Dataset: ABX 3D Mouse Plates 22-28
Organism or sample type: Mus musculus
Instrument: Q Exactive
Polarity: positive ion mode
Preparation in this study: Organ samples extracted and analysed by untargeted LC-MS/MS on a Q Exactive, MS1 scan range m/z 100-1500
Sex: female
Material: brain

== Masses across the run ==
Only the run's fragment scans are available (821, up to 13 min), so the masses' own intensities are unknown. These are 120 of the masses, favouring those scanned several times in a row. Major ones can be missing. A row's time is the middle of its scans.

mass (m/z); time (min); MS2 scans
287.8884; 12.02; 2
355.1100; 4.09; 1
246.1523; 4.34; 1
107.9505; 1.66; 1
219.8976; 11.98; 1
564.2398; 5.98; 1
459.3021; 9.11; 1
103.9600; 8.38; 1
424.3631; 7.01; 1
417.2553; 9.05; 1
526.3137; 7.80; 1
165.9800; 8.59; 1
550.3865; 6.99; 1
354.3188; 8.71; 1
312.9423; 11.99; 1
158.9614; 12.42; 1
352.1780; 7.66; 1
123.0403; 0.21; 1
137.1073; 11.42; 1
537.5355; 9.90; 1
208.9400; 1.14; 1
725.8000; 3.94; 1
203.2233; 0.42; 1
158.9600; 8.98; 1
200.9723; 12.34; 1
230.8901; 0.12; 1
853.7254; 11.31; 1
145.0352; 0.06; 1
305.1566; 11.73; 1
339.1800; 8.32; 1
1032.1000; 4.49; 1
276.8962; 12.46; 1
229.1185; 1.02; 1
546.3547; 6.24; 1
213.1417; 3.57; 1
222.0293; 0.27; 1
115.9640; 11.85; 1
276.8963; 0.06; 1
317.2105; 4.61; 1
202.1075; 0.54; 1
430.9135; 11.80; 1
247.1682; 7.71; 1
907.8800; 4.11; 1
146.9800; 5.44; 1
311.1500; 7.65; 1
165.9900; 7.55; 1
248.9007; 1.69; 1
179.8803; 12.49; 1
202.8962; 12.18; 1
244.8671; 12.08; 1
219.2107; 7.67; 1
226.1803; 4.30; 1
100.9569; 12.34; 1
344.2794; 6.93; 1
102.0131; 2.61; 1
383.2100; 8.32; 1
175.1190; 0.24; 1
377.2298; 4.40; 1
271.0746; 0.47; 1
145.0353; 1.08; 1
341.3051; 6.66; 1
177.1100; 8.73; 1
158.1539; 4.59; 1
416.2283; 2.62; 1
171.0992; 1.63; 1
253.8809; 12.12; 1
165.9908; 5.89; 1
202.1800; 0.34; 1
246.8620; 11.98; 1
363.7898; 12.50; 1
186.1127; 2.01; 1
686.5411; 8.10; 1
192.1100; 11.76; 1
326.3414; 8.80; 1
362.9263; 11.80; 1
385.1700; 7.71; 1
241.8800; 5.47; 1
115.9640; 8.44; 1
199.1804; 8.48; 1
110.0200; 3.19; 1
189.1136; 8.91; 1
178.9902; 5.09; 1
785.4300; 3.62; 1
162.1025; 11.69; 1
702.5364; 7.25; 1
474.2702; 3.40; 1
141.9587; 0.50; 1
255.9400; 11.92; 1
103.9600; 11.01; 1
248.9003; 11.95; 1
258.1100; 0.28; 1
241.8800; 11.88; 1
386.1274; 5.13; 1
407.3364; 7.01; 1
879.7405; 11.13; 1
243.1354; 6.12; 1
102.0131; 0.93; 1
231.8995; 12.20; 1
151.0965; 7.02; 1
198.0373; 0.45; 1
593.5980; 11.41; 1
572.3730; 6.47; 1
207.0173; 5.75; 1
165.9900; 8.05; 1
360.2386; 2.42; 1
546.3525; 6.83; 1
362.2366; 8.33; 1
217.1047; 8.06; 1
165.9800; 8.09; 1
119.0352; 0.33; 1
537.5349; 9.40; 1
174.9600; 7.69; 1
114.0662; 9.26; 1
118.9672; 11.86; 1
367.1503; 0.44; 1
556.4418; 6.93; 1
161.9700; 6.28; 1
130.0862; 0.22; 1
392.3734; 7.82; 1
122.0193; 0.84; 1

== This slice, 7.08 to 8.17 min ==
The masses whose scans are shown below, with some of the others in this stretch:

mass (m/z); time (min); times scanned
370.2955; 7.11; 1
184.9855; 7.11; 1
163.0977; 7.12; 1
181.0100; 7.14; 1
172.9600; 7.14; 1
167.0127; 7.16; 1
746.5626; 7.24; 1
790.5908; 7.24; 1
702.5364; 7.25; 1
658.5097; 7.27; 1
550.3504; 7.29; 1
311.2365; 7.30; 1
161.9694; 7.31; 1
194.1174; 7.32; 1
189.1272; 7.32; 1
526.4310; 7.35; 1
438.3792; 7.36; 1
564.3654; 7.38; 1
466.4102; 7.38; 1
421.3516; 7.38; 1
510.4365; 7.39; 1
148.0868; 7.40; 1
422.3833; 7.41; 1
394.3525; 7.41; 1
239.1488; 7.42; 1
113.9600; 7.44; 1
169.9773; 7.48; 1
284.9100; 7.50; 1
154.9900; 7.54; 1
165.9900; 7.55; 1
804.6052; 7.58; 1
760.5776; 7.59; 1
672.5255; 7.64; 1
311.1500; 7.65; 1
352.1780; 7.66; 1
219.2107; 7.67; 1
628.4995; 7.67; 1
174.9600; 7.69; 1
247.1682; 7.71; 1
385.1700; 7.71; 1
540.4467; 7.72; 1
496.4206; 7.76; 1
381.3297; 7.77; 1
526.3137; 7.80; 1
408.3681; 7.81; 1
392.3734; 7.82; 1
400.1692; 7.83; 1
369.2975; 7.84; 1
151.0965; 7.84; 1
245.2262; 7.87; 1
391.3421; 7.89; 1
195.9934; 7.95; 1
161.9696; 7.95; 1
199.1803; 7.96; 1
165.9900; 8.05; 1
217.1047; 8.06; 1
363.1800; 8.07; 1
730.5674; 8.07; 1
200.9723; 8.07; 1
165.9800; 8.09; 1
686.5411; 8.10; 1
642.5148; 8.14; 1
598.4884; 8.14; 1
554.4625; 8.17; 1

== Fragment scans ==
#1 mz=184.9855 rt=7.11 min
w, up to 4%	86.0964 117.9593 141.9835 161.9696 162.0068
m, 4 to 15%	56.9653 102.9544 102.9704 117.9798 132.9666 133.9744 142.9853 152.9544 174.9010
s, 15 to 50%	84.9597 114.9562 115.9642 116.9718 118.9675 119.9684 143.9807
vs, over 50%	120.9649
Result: Reads as inorganic or metal-containing ion.

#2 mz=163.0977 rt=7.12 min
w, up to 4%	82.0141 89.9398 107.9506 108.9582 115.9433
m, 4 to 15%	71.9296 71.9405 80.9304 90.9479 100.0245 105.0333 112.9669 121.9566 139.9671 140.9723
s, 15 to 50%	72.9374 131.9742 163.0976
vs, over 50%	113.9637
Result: Best ion formula, uncertain: C8H11N4+. This spectrum alone may not be enough to confirm it. Much of the strong signal is not assigned to this ion.

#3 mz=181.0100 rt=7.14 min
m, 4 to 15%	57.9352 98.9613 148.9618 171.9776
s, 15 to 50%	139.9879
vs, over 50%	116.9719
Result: Reads as inorganic or metal-containing ion.

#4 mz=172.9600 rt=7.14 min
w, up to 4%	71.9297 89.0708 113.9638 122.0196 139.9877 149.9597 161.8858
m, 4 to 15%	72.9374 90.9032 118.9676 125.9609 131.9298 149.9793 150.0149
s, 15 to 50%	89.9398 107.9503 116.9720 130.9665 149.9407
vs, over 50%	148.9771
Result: Reads as inorganic or metal-containing ion.

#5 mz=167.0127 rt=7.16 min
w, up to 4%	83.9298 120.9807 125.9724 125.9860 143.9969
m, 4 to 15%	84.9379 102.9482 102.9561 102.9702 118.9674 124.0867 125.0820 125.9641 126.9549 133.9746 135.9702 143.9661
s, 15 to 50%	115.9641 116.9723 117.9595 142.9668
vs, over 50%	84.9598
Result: Reads as inorganic or metal-containing ion.

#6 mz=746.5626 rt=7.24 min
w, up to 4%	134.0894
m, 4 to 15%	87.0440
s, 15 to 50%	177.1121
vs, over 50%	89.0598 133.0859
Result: C37H80NO13+; most likely C37H76O13 as [M+NH4]+. No structure assigned.
Fragment ions: 87.0440 C4H7O2+; 89.0598 C4H9O2+; 133.0859 C6H13O3+; 177.1121 C8H17O4+
Possible structures for C37H76O13 [M+NH4]+ (probability): CCCCCCCCCCCCCOCCOCCOCCOCCOCCOCCOCCOCCOCCOCCOCCOCCO, p=46%; CC(C)CCCCCCCCCCOCCOCCOCCOCCOCCOCCOCCOCCOCCOCCOCCOCCO, p=4%; something else, p=50%

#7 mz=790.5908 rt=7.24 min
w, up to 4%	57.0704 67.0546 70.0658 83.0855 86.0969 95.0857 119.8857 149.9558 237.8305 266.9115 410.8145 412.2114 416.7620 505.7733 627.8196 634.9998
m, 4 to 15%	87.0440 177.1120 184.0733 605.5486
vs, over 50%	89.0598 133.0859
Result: Low-mass fragments fit 133.0859 C6H13O3+, 89.0598 C4H9O2+, 87.0440 C4H7O2+.

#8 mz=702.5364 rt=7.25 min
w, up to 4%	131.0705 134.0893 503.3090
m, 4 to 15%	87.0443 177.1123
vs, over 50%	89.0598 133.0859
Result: Best ion formula, uncertain: C35H76NO12+.
Fragment ions: 87.0443 C4H7O2+; 89.0598 C4H9O2+; 133.0859 C6H13O3+; 177.1123 C8H17O4+
Possible structures for C35H72O12 [M+NH4]+ (probability): CCCCCCCCCCCCCOCCOCCOCCOCCOCCOCCOCCOCCOCCOCCOCCO, p=41%; something else, p=59%

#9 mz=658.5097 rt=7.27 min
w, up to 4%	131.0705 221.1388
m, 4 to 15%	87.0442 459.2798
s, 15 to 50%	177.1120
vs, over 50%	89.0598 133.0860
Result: C33H72NO11+; most likely C33H68O11 as [M+NH4]+. No structure assigned.
Fragment ions: 87.0442 C4H7O2+; 89.0598 C4H9O2+; 133.0860 C6H13O3+; 177.1120 C8H17O4+; 459.2798 C20H43O11+
Possible structures for C33H68O11 [M+NH4]+ (probability): C13-Alcohol-10-ethoxylate, CCCCCCCCCCCCCOCCOCCOCCOCCOCCOCCOCCOCCOCCOCCO, p=23%; CCCCCCCCCCCC(C)OCCOCCOCCOCCOCCOCCOCCOCCOCCOCCO, p=20%; CC(C)CCCCCCCCCCOCCOCCOCCOCCOCCOCCOCCOCCOCCOCCO, p=5%; something else, p=52%

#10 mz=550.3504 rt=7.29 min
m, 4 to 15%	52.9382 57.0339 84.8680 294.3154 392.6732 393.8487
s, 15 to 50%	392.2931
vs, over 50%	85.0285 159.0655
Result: Tentatively the lipid PE O-22:2;O (C27H52NO8P, [M+H]+).
Fragment ions: 57.0339 C3H5O+; 85.0285 C4H5O2+; 159.0655 C7H11O4+; 294.3154 C20H40N+; 392.2931 C20H43NO4P+

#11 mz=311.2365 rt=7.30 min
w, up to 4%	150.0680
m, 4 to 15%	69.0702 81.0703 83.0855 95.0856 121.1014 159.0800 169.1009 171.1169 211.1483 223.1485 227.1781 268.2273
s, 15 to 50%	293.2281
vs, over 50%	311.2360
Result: Composition C22H31O+; not identified further.
Fragment ions: 69.0702 C5H9+; 81.0703 C6H9+; 83.0855 C6H11+; 95.0856 C7H11+; 121.1014 C9H13+; 159.0800 C11H11O+; 169.1009 C13H13+; 171.1169 C13H15+; 211.1483 C16H19+; 223.1485 C17H19+ (loss of C5H12O); 311.2360 C22H31O+ precursor

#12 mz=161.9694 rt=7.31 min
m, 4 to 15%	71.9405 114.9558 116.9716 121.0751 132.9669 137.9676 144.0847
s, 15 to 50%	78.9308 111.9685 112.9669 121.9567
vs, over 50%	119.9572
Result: Reads as inorganic or metal-containing ion.

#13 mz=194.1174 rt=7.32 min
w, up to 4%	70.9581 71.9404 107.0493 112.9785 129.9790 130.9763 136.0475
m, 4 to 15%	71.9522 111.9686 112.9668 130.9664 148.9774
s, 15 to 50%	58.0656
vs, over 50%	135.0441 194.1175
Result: Composition C11H16NO2+; not identified further. This scan alone may not settle the call.
Fragment ions: 58.0656 C3H8N+; 107.0493 C7H7O+ (loss of C4H9NO); 135.0441 C8H7O2+ (loss of C3H9N); 194.1175 C11H16NO2+ precursor
Possible structures for C11H16NO2 [M]+ (probability): (4-carboxyphenyl)methyl-trimethylazanium, C[N+](C)(C)Cc1ccc(C(=O)O)cc1, p=34%; something else, p=66%

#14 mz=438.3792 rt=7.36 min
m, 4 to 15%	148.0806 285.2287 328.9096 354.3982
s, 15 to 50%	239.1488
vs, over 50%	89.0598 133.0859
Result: C23H52NO6+; most likely C23H48O6 as [M+NH4]+. No structure assigned. Likely class: Organooxygen compounds.
Fragment ions: 239.1488 C10H23O6+
Possible structures for C23H48O6 [M+NH4]+ (probability): 2-[2-[2-[2-(2-tridecoxyethoxy)ethoxy]ethoxy]ethoxy]ethanol, CCCCCCCCCCCCCOCCOCCOCCOCCOCCO, p=13%; CCCCCCCCCCCC(C)OCCOCCOCCOCCOCCO (in silico), p=8%; CCCCCCCC(CCCCC)OCCOCCOCCOCCOCCO, p=3%; something else, p=76%

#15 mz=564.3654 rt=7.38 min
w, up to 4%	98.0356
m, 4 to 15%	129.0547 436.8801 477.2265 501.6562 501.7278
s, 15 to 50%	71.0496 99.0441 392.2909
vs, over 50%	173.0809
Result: Best ion formula, uncertain: C28H55NO8P+.
Fragment ions: 71.0496 C4H7O+; 99.0441 C5H7O2+; 129.0547 C6H9O3+; 173.0809 C8H13O4+; 392.2909 C24H40O4+•

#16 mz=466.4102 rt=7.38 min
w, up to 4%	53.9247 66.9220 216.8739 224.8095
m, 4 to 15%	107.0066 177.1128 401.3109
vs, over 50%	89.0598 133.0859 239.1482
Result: C25H56NO6+; most likely C25H52O6 as [M+NH4]+. No structure assigned.
Fragment ions: 239.1482 C10H23O6+
Possible structures for C25H52O6 [M+NH4]+ (probability): CCCCCCCCCCCCCCCOCCOCCOCCOCCOCCO, p=29%; CCCCCCCCCCCCCC(C)OCCOCCOCCOCCOCCO (in silico), p=6%; something else, p=65%

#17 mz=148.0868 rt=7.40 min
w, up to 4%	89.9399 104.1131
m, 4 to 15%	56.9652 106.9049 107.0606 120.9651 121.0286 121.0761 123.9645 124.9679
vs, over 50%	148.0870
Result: Best ion formula, uncertain: C8H10N3+.

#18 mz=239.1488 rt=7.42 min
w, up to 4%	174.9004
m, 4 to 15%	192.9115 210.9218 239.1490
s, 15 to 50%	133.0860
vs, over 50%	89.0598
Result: [M+H]+ of C10H22O6, probably pentaethylene glycol, OCCOCCOCCOCCOCCO.
Fragment ions: 89.0598 C4H9O2+; 133.0860 C6H13O3+; 239.1490 C10H23O6+ precursor
Possible structures for C10H22O6 [M+H]+ (probability): pentaethylene glycol, OCCOCCOCCOCCOCCO, p=87%; something else, p=13%

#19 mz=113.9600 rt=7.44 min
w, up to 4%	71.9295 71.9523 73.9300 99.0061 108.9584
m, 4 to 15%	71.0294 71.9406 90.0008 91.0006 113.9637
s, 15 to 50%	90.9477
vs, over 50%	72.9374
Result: Reads as inorganic or metal-containing ion.

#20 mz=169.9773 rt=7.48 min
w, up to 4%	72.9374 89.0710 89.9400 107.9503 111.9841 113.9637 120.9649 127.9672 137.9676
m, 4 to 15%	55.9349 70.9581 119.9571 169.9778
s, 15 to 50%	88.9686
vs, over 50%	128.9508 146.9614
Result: Reads as inorganic or metal-containing ion.

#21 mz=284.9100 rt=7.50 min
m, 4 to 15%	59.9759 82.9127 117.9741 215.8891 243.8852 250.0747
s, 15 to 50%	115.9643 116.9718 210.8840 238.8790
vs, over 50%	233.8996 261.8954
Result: Reads as inorganic or metal-containing ion.

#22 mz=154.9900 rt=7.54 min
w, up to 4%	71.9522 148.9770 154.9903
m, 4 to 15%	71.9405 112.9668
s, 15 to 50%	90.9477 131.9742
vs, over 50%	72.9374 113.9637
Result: Reads as inorganic or metal-containing ion.

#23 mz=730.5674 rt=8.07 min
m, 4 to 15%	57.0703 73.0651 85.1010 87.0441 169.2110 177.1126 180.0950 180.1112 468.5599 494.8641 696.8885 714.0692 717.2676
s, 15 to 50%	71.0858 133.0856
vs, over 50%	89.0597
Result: [M+NH4]+ of C37H76O12; a weak lead is CCCCCCCCCCCCCCCOCCOCCOCCOCCOCCOCCOCCOCCOCCOCCOCCO or something close to it.
Fragment ions: 57.0703 C4H9+; 71.0858 C5H11+; 73.0651 C4H9O+; 85.1010 C6H13+; 87.0441 C4H7O2+; 89.0597 C4H9O2+; 133.0856 C6H13O3+; 177.1126 C8H17O4+

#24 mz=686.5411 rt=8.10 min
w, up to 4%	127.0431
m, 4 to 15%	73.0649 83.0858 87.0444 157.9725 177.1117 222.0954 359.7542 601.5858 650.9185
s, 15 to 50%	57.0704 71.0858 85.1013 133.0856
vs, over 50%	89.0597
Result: [M+NH4]+ of C35H72O11; a weak lead is CCCCCCCCCCCCCCCOCCOCCOCCOCCOCCOCCOCCOCCOCCOCCO or something close to it.
Fragment ions: 57.0704 C4H9+; 71.0858 C5H11+; 73.0649 C4H9O+; 83.0858 C6H11+; 85.1013 C6H13+; 87.0444 C4H7O2+; 89.0597 C4H9O2+; 133.0856 C6H13O3+; 177.1117 C8H17O4+
Possible structures for C35H72O11 [M+NH4]+ (probability): CCCCCCCCCCCCCCCOCCOCCOCCOCCOCCOCCOCCOCCOCCOCCO, p=40%; something else, p=60%

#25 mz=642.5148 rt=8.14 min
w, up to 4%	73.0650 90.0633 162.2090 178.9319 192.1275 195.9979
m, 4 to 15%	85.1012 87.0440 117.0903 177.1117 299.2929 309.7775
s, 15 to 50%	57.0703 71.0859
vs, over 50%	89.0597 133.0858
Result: [M+NH4]+ of C33H68O10; a weak lead is CCCCCCCCCCCCCCCOCCOCCOCCOCCOCCOCCOCCOCCOCCO or something close to it. Likely class: Organooxygen compounds.
Fragment ions: 57.0703 C4H9+; 71.0859 C5H11+; 85.1012 C6H13+; 87.0440 C4H7O2+; 89.0597 C4H9O2+; 117.0903 C6H13O2+; 133.0858 C6H13O3+; 177.1117 C8H17O4+

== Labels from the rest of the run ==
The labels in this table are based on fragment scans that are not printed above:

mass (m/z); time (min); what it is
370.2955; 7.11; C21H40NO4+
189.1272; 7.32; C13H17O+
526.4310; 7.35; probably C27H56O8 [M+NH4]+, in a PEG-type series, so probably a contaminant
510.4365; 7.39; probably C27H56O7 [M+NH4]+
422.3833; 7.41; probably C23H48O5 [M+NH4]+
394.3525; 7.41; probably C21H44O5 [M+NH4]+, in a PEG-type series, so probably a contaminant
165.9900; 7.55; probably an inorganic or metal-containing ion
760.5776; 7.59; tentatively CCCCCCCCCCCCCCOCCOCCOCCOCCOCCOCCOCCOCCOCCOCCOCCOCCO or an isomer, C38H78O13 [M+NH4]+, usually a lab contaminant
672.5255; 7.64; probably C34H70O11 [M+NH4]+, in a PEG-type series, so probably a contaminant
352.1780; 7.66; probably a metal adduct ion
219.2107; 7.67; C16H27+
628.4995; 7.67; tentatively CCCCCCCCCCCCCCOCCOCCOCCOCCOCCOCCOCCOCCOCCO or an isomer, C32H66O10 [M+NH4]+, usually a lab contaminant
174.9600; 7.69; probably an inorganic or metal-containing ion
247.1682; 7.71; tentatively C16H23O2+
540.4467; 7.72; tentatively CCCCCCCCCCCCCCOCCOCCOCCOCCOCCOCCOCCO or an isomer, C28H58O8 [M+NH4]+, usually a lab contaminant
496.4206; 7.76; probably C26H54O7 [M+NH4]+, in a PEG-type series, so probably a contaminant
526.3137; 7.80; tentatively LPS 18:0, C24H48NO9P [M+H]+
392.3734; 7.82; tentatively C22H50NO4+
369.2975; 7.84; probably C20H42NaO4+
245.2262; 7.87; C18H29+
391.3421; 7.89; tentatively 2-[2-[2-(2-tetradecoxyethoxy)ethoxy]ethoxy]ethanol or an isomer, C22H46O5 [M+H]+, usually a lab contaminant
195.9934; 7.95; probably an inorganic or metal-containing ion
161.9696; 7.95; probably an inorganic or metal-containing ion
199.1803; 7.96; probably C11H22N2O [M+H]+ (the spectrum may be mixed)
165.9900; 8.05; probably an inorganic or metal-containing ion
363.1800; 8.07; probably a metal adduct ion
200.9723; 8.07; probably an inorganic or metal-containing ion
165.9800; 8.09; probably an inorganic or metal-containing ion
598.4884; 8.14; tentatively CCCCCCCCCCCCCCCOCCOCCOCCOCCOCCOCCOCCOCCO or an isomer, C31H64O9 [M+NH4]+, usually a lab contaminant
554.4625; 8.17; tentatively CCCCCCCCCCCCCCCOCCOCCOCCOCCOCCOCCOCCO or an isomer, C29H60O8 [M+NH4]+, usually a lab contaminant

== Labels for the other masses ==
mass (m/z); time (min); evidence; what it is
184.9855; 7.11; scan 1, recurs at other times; probably an inorganic or metal-containing ion (perhaps background, or a peak's tail)
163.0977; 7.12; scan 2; tentatively C8H11N4+ (the spectrum may be mixed)
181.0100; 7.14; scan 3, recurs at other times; probably an inorganic or metal-containing ion (perhaps background, or a peak's tail)
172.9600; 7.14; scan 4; probably an inorganic or metal-containing ion
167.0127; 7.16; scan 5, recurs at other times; probably an inorganic or metal-containing ion (perhaps background, or a peak's tail)
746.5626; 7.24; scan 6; probably C37H76O13 [M+NH4]+
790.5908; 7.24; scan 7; no label
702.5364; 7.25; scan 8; tentatively C35H76NO12+
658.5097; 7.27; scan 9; probably C33H68O11 [M+NH4]+
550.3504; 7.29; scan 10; tentatively PE O-22:2;O, C27H52NO8P [M+H]+
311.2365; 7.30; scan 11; C22H31O+
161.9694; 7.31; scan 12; probably an inorganic or metal-containing ion
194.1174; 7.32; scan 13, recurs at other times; probably C11H16NO2+ (perhaps background, or a peak's tail)
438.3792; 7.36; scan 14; probably C23H48O6 [M+NH4]+, in a PEG-type series, so probably a contaminant
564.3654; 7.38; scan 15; tentatively C28H55NO8P+
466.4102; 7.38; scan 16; probably C25H52O6 [M+NH4]+
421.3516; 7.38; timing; probably [M+H]+ of the molecule that gives 438.3792 (C23H48O6), in a PEG-type series, so probably a contaminant
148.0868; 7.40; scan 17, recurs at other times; tentatively C8H10N3+ (perhaps background, or a peak's tail)
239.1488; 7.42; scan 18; likely pentaethylene glycol, C10H22O6 [M+H]+, usually a lab contaminant
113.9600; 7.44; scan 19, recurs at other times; probably an inorganic or metal-containing ion (perhaps background, or a peak's tail)
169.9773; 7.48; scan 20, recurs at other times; probably an inorganic or metal-containing ion (perhaps background, or a peak's tail)
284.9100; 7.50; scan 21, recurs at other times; probably an inorganic or metal-containing ion (perhaps background, or a peak's tail)
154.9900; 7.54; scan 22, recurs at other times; probably an inorganic or metal-containing ion (perhaps background, or a peak's tail)
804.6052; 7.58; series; probably an ethoxylated polymer, one of a series with steps of C2H4O
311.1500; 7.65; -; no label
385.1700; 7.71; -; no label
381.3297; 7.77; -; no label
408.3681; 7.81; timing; probably [M+NH4]+ of the molecule that gives 391.3421 (C22H46O5), usually a lab contaminant
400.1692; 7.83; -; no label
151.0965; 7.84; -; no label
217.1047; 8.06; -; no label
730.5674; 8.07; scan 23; tentatively CCCCCCCCCCCCCCCOCCOCCOCCOCCOCCOCCOCCOCCOCCOCCOCCO or an isomer, C37H76O12 [M+NH4]+, usually a lab contaminant
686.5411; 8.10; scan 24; tentatively CCCCCCCCCCCCCCCOCCOCCOCCOCCOCCOCCOCCOCCOCCOCCO or an isomer, C35H72O11 [M+NH4]+, usually a lab contaminant
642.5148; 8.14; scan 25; tentatively CCCCCCCCCCCCCCCOCCOCCOCCOCCOCCOCCOCCOCCOCCO or an isomer, C33H68O10 [M+NH4]+, usually a lab contaminant

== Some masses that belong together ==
- At 7.36 min, 2 masses probably come from one molecule, C23H48O6, in a PEG-type series, so probably a contaminant: 438.3792 [M+NH4]+ and 421.3516 [M+H]+.
- At 7.89 min, 2 masses probably come from one molecule, tentatively 2-[2-[2-(2-tetradecoxyethoxy)ethoxy]ethoxy]ethanol or an isomer (C22H46O5), usually a lab contaminant: 391.3421 [M+H]+ and 408.3681 [M+NH4]+.